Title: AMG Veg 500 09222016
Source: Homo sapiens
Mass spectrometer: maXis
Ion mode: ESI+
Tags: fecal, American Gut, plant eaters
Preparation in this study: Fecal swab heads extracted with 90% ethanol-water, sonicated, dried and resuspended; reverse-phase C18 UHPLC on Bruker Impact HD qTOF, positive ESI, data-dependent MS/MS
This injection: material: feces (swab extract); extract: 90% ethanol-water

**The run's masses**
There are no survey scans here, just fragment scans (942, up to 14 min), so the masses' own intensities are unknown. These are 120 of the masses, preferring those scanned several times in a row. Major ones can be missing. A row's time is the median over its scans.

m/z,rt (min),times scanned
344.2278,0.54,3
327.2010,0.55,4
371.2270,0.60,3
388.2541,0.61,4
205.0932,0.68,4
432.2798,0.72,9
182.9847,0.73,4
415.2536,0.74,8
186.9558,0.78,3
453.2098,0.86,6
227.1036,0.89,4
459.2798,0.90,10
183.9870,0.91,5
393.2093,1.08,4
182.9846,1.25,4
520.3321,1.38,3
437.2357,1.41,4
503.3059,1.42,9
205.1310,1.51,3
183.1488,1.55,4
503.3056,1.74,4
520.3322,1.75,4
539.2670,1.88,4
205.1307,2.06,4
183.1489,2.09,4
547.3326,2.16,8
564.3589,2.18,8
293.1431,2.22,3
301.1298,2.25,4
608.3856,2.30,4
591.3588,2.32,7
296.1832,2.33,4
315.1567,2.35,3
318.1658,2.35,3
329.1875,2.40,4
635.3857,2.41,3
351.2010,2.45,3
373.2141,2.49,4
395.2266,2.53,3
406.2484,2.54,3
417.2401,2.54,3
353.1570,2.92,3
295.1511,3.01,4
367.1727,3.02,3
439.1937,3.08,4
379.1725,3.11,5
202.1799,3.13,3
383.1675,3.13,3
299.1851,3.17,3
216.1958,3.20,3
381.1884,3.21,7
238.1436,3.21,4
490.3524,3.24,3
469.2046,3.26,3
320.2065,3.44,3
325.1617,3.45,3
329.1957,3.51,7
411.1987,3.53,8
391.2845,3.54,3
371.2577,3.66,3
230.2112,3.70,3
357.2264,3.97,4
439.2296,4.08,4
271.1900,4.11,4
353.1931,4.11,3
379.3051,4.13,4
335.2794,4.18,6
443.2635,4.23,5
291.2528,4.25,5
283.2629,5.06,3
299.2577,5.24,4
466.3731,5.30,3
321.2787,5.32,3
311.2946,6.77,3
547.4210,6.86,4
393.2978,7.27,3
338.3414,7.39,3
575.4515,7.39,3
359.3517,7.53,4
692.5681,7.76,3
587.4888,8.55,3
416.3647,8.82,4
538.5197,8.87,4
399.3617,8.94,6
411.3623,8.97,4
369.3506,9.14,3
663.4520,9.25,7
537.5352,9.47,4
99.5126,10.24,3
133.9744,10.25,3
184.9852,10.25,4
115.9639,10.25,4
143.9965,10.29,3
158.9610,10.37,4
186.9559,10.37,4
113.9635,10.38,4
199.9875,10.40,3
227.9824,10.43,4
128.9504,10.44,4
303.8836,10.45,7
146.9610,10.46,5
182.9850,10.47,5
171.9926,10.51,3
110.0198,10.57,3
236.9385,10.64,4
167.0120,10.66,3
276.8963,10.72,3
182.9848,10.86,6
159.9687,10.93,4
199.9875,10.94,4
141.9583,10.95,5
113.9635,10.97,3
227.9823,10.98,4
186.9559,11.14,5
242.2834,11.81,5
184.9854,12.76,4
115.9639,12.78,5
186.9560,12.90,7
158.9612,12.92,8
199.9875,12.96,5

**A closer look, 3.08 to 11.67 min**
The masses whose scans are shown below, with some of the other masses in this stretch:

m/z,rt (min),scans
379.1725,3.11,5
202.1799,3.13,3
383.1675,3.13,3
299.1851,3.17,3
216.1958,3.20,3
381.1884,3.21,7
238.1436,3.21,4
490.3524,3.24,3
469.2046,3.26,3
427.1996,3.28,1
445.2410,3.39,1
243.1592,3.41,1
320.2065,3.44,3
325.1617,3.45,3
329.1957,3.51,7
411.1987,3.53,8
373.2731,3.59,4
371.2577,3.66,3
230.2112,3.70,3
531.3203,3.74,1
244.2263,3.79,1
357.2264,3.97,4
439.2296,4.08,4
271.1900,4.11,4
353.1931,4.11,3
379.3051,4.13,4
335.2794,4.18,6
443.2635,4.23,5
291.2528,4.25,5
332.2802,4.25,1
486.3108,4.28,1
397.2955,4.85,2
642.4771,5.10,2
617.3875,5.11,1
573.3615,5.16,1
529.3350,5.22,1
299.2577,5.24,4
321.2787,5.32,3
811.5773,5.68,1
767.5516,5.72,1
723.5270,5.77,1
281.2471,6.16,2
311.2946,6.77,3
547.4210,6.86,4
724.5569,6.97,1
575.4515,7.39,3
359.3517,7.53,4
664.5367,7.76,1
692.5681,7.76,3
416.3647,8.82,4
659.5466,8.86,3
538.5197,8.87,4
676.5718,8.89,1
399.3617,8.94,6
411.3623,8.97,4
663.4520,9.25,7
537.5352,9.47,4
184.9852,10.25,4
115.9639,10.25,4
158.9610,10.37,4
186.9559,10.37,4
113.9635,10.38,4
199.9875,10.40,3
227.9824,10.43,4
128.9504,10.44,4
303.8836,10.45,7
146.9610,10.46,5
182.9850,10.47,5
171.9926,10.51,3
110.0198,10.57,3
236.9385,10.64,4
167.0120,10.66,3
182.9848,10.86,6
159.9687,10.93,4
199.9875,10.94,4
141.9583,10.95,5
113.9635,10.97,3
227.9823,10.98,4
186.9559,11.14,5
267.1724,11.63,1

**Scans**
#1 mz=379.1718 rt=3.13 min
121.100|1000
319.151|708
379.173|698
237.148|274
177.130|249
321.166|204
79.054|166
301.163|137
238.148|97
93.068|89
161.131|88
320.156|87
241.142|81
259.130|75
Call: Ion C18H28NaO7+, likely [M+Na]+ of C18H28O7; structure open. Confidence 0.96.

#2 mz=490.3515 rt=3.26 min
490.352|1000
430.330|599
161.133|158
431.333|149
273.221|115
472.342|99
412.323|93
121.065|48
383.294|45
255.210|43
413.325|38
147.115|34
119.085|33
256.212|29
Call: Assigned product ions: 472.342 C29H46NO4+, 430.330 C27H44NO3+, 273.221 C19H29O+, 161.133 C12H17+. Ion C29H48NO5+, likely [M+H]+ of C29H47NO5; structure open. Confidence 0.93. Class: Steroids and steroid derivatives.
Chance of each structure for C29H47NO5 [M+H]+: 0.15 CC(=O)OC1CC(CO)CNC12OC1CC3C4CCC5CC(O)CCC5(C)C4CCC3(C)C1C2C (in silico); 0.03 CC(=O)OC1CCC2(C)C(CCC3C2CCC2(C)C3CC3OC4(NCC(CO)CC4O)C(C)C32)C1 (in silico); 0.82 not listed

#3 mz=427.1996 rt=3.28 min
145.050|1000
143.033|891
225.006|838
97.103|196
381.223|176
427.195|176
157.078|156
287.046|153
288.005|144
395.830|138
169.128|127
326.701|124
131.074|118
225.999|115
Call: No formula scored well. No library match.

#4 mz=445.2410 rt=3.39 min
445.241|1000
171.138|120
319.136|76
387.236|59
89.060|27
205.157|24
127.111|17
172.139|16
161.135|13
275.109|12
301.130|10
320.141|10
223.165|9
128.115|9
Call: Ion C20H38NaO9+, likely [M+Na]+ of C20H38O9; structure open. Confidence 0.95.
Chance of each structure for C20H38O9 [M+Na]+: 0.52 CCCCCCCC(=O)OCCOCCOCCOCCOCCOCC(=O)O; 0.07 CCCCC(CC)C(=O)OCCOCCOCCOCCOCCOCC(=O)O; 0.41 not listed

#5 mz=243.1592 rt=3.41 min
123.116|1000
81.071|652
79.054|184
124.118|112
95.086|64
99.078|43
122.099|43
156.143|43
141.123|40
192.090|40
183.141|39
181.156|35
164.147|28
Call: Ion C13H23O4+, likely [M+H]+ of C13H22O4; structure open. Confidence 0.92.

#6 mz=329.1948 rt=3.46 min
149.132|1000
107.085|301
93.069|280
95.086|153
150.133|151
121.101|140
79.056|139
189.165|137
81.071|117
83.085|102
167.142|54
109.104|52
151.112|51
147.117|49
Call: Assigned product ions: 149.132 C11H17+, 121.101 C9H13+, 107.085 C8H11+, 93.069 C7H9+, 83.085 C6H11+, 81.071 C6H9+. Ion C17H29O6+, likely [M+H]+ of C17H28O6; structure open. Confidence 0.91.

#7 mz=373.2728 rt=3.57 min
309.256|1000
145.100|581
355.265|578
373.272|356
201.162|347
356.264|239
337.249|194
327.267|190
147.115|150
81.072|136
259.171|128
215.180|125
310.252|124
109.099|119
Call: Fragment formulas: 309.256 C23H33+, 201.162 C15H21+, 145.100 C11H13+. Composition C24H37O3+; not identified further. Confidence 0.99.

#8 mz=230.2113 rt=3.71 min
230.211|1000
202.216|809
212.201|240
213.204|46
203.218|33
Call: Ion C13H28NO2+, likely [M+H]+ of C13H27NO2; structure open. Confidence 0.98.

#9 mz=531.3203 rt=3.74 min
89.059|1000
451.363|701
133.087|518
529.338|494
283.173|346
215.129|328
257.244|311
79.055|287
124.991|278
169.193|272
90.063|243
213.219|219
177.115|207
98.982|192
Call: Losses from the precursor: SO3 to 451.363. Assigned ions: 451.363 C24H51O7+, 283.173 C16H27O2S+, 89.059 C4H9O2+, 79.055 C6H7+. Ion C24H51O10S+, likely [M+H]+ of C24H50O10S; structure open.

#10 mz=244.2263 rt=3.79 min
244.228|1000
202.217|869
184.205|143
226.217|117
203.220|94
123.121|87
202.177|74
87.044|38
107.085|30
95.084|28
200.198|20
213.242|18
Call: Fragment formulas: 226.217 C14H28NO+, 202.217 C12H28NO+, 184.205 C12H26N+, 87.044 C4H7O2+. Ion C14H30NO2+, likely [M+H]+ of C14H29NO2; structure open. Confidence 0.97. Class: Carboxylic acids and derivatives.
Chance of each structure for C14H29NO2 [M+H]+: 0.21 CCCCCCCCCCN(CCO)C(C)=O (in silico); 0.79 not listed

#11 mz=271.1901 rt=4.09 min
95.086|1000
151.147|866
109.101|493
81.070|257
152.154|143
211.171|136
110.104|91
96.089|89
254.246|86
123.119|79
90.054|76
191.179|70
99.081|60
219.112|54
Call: Ion C15H27O4+, likely [M+H]+ of C15H26O4; structure open. Confidence 0.90.
Chance of each structure for C15H26O4 [M+H]+: 0.08 [(Z)-2-acetyloxyundec-5-enyl] acetate, CCCCCC=CCCC(COC(C)=O)OC(C)=O; 0.04 CC(=O)OCCC1C(C)(C)CCCC1(C)OC(C)=O; 0.03 CCCCCC=CCC(CCOC(C)=O)OC(C)=O (in silico); 0.85 not listed

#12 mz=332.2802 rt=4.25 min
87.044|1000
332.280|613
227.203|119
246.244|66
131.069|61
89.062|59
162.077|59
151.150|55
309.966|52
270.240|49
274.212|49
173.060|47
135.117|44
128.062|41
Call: Assigned product ions: 162.077 C6H12NO4+, 135.117 C10H15+, 131.069 C6H11O3+, 87.044 C4H7O2+. Composition C18H38NO4+; not identified further. Confidence 0.95.

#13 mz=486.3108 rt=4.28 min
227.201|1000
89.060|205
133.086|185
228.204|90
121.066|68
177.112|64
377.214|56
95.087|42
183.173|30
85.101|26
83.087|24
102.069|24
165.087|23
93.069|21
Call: By mass alone: 133.086 C6H13O3+, 89.060 C4H9O2+. Possible markers: 133.086 (polyethylene glycol unit), 89.060 (polyethylene glycol unit). No formula scored well. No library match.

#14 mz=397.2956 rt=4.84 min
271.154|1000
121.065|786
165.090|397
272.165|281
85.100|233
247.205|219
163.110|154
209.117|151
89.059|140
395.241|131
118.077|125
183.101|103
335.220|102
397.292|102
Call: Fragment formulas: 271.154 C14H23O5+, 247.205 C17H27O+, 209.117 C12H17O3+, 165.090 C10H13O2+, 121.065 C8H9O+, 85.100 C6H13+. Ion C23H41O5+, likely [M+H]+ of C23H40O5; structure open. Confidence 0.92.
Chance of each structure for C23H40O5 [M+H]+: 0.25 CCCCCCC(C)(C)c1ccc(OCCOCCOCCOCCO)cc1; 0.19 nonoxynol 4, CCCCCCCCCc1ccc(OCCOCCOCCOCCO)cc1; 0.56 not listed

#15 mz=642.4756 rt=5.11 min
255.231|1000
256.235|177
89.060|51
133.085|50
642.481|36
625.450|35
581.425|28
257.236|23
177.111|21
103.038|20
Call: Assigned ions: 255.231 C16H31O2+, 133.085 C6H13O3+, 89.060 C4H9O2+. [M+NH4]+ of C32H64O11; probably CCCCCCCCCCCCCC(=O)OCCOCCOCCOCCOCCOCCOCCOCCOCCO or a near isomer. Confidence 0.73. Class: Fatty Acyls.

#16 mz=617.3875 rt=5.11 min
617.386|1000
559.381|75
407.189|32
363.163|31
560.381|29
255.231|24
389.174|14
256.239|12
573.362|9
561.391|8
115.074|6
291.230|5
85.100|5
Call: Ion C30H58NaO11+, likely [M+Na]+ of C30H58O11; structure open. Confidence 0.98.
Chance of each structure for C30H58O11 [M+Na]+: 0.22 CCCCCCCCCCCCCC(=O)OCCOCCOCCOCCOCCOCCOCCOCC(=O)O (in silico); 0.78 not listed

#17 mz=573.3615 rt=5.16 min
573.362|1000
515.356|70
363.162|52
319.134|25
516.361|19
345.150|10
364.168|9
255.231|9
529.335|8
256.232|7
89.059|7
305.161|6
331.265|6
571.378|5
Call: Fragment formulas: 363.162 C14H28NaO9+, 345.150 C14H26NaO8+, 319.134 C12H24NaO8+. Ion C28H54NaO10+, likely [M+Na]+ of C28H54O10; structure open. Confidence 0.94.
Chance of each structure for C28H54O10 [M+Na]+: 0.22 CCCCCCCCCCCCCC(=O)OCCOCCOCCOCCOCCOCCOCC(=O)O (in silico); 0.78 not listed

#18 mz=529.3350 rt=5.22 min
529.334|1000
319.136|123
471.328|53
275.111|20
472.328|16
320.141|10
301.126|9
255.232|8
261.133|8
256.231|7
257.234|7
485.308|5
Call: Ion C26H50NaO9+, likely [M+Na]+ of C26H50O9; structure open. Confidence 0.99.
Chance of each structure for C26H50O9 [M+Na]+: 0.21 CCCCCCCCCCCCCC(=O)OCCOCCOCCOCCOCCOCC(=O)O (in silico); 0.79 not listed

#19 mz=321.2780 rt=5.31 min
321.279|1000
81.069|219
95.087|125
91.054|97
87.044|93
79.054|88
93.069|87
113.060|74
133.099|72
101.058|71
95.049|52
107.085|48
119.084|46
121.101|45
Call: Composition C21H37O2+; not identified further. Confidence 0.94.

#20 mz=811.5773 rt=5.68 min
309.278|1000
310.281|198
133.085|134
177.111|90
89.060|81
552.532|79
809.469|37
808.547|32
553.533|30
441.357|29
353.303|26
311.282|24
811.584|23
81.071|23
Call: Assigned ions: 309.278 C20H37O2+, 177.111 C8H17O4+, 133.085 C6H13O3+. Tentatively CCCCCCCCC=CCCCCCCCC(=O)OCCOCCOCCOCCOCCOCCOCCOCCOCCOCCOCCOCCO or a related isomer (C42H82O14, [M+H]+). Confidence 0.59.

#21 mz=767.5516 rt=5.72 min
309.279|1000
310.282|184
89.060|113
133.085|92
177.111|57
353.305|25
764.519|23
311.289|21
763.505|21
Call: Ion formula probably C40H79O13+. Confidence 0.57.
Chance of each structure for C40H78O13 [M+H]+: 0.14 CCCCCCCCC=CCCCCCCCC(=O)OCCOCCOCCOCCOCCOCCOCCOCCOCCOCCOCCO (in silico); 0.86 not listed

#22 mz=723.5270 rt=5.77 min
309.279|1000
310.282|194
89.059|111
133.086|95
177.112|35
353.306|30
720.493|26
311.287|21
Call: Composition C38H75O12+; not identified further. Confidence 0.97.

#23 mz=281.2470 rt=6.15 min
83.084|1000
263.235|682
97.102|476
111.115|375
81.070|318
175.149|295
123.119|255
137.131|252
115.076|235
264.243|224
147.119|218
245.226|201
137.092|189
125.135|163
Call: Peaks explained: 263.235 C18H31O+, 83.084 C6H11+. Composition C18H33O2+; not identified further. Confidence 1.00.

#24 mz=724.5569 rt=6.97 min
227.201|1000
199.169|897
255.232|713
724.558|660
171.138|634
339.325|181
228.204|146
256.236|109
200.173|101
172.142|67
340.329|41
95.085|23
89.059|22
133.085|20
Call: Peaks explained: 339.325 C22H43O2+, 255.232 C16H31O2+, 227.201 C14H27O2+, 199.169 C12H23O2+, 171.138 C10H19O2+. Ion C38H78NO11+, likely [M+NH4]+ of C38H74O11; structure open. Confidence 0.97.
Chance of each structure for C38H74O11 [M+NH4]+: 0.48 CCCCCCCCCCCC(=O)OCCOCCOCCOCCOCCOCCOCCOCCOC(=O)CCCCCCCCC; 0.06 CCCCCCCCCCCCCC(=O)OCCOCCOCCOCCOCCOCCOCCOCCOC(=O)CCCCCCC (in silico); 0.46 not listed

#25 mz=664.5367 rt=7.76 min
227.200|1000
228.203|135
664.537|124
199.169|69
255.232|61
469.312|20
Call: Fragments: 255.232 C16H31O2+, 227.200 C14H27O2+, 199.169 C12H23O2+. Ion C36H74NO9+, likely [M+NH4]+ of C36H70O9; structure open. Confidence 0.93.

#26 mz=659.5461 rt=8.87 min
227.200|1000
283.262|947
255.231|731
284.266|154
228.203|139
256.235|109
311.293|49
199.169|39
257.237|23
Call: Composition C38H75O8+; not identified further. Another ion of the same compound would help confirm this. Confidence 0.92.

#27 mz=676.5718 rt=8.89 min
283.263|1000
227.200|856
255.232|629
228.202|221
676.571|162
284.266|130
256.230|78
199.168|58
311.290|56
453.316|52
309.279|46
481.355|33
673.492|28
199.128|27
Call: Ion C38H78NO8+, likely [M+NH4]+ of C38H74O8; structure open. Confidence 0.93.
Chance of each structure for C38H74O8 [M+NH4]+: 0.59 CCCCCCCCCCCCCCCC(=O)OCCOCCOCCOCCOCCOC(=O)CCCCCCCCCCC; 0.41 not listed

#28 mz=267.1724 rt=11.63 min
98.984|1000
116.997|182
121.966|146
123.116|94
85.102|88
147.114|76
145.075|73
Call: Ion C12H28O4P+, likely [M+H]+ of C12H27O4P; structure open. Confidence 0.96. Class: Organic phosphoric acids and derivatives.
Chance of each structure for C12H27O4P [M+H]+: 0.38 Tributyl phosphate, CCCCOP(=O)(OCCCC)OCCCC; 0.03 Triisobutyl phosphate, CC(C)COP(=O)(OCC(C)C)OCC(C)C; 0.59 not listed

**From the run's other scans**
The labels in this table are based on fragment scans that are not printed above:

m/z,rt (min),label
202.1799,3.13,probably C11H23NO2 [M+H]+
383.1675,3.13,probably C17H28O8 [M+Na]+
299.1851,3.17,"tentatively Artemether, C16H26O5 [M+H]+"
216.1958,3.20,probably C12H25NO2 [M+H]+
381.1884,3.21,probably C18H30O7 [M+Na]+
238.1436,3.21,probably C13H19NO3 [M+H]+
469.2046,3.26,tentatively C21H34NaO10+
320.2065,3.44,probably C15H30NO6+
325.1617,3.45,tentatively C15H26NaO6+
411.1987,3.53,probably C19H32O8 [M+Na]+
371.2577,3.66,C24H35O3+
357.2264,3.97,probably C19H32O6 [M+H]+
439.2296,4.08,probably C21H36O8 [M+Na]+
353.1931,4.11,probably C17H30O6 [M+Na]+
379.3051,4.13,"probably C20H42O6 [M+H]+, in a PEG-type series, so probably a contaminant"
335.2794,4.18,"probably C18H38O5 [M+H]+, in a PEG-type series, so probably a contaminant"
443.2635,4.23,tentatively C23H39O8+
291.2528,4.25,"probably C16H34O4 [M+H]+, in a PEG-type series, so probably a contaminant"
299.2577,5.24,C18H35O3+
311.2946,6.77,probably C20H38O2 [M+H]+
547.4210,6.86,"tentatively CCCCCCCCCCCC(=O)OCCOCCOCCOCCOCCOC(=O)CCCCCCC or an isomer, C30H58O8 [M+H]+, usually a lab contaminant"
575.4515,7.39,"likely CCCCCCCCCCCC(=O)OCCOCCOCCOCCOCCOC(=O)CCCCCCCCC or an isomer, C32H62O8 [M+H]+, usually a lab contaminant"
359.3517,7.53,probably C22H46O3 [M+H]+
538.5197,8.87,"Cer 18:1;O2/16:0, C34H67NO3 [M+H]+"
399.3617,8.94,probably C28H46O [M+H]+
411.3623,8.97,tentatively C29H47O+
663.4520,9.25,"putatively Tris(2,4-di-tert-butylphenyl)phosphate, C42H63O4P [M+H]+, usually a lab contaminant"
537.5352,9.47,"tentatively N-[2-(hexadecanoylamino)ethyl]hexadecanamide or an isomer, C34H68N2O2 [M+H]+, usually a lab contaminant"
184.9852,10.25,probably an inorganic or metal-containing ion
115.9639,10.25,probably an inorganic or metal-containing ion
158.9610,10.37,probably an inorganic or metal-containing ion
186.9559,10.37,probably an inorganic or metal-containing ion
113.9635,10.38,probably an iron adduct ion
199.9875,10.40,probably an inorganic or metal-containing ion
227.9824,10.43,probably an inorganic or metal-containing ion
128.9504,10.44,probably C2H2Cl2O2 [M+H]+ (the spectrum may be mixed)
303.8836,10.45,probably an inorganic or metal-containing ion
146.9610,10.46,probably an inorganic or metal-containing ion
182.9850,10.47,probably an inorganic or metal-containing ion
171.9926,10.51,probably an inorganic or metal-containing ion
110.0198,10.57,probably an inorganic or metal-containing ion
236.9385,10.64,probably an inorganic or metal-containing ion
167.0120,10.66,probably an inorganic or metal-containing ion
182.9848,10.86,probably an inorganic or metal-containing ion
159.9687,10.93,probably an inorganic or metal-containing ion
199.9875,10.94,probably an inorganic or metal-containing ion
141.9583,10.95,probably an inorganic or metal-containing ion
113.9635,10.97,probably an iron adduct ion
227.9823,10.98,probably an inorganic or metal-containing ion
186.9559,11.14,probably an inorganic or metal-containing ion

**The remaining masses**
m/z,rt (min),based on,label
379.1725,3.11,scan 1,probably C18H28O7 [M+Na]+
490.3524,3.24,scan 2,probably C29H47NO5 [M+H]+
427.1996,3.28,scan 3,unknown
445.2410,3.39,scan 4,probably C20H38O9 [M+Na]+
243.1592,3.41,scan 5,probably C13H22O4 [M+H]+
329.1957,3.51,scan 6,probably C17H28O6 [M+H]+
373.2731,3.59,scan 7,C24H37O3+
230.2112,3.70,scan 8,probably C13H27NO2 [M+H]+
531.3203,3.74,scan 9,probably C24H50O10S [M+H]+
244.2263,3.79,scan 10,probably C14H29NO2 [M+H]+
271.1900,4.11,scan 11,probably C15H26O4 [M+H]+
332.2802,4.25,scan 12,C18H38NO4+
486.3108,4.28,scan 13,unknown
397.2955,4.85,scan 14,probably C23H40O5 [M+H]+
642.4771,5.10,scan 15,"likely CCCCCCCCCCCCCC(=O)OCCOCCOCCOCCOCCOCCOCCOCCOCCO or an isomer, C32H64O11 [M+NH4]+, usually a lab contaminant"
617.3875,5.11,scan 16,probably C30H58O11 [M+Na]+
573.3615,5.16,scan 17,probably C28H54O10 [M+Na]+
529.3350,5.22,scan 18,probably C26H50O9 [M+Na]+
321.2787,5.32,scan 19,C21H37O2+
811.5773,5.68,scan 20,"tentatively CCCCCCCCC=CCCCCCCCC(=O)OCCOCCOCCOCCOCCOCCOCCOCCOCCOCCOCCOCCO or an isomer, C42H82O14 [M+H]+, usually a lab contaminant"
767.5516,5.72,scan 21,tentatively C40H79O13+
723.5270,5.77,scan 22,C38H75O12+
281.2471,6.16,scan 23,C18H33O2+
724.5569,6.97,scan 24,probably C38H74O11 [M+NH4]+
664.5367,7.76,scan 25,probably C36H70O9 [M+NH4]+
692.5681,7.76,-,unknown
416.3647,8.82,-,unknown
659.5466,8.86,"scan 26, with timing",probably [M+H]+ of the molecule that gives 676.5718 (C38H74O8)
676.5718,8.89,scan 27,probably C38H74O8 [M+NH4]+
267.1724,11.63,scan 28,probably C12H27O4P [M+H]+

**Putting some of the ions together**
- At 8.89 min, 2 masses probably come from one molecule, C38H74O8: 676.5718 [M+NH4]+ and 659.5466 [M+H]+.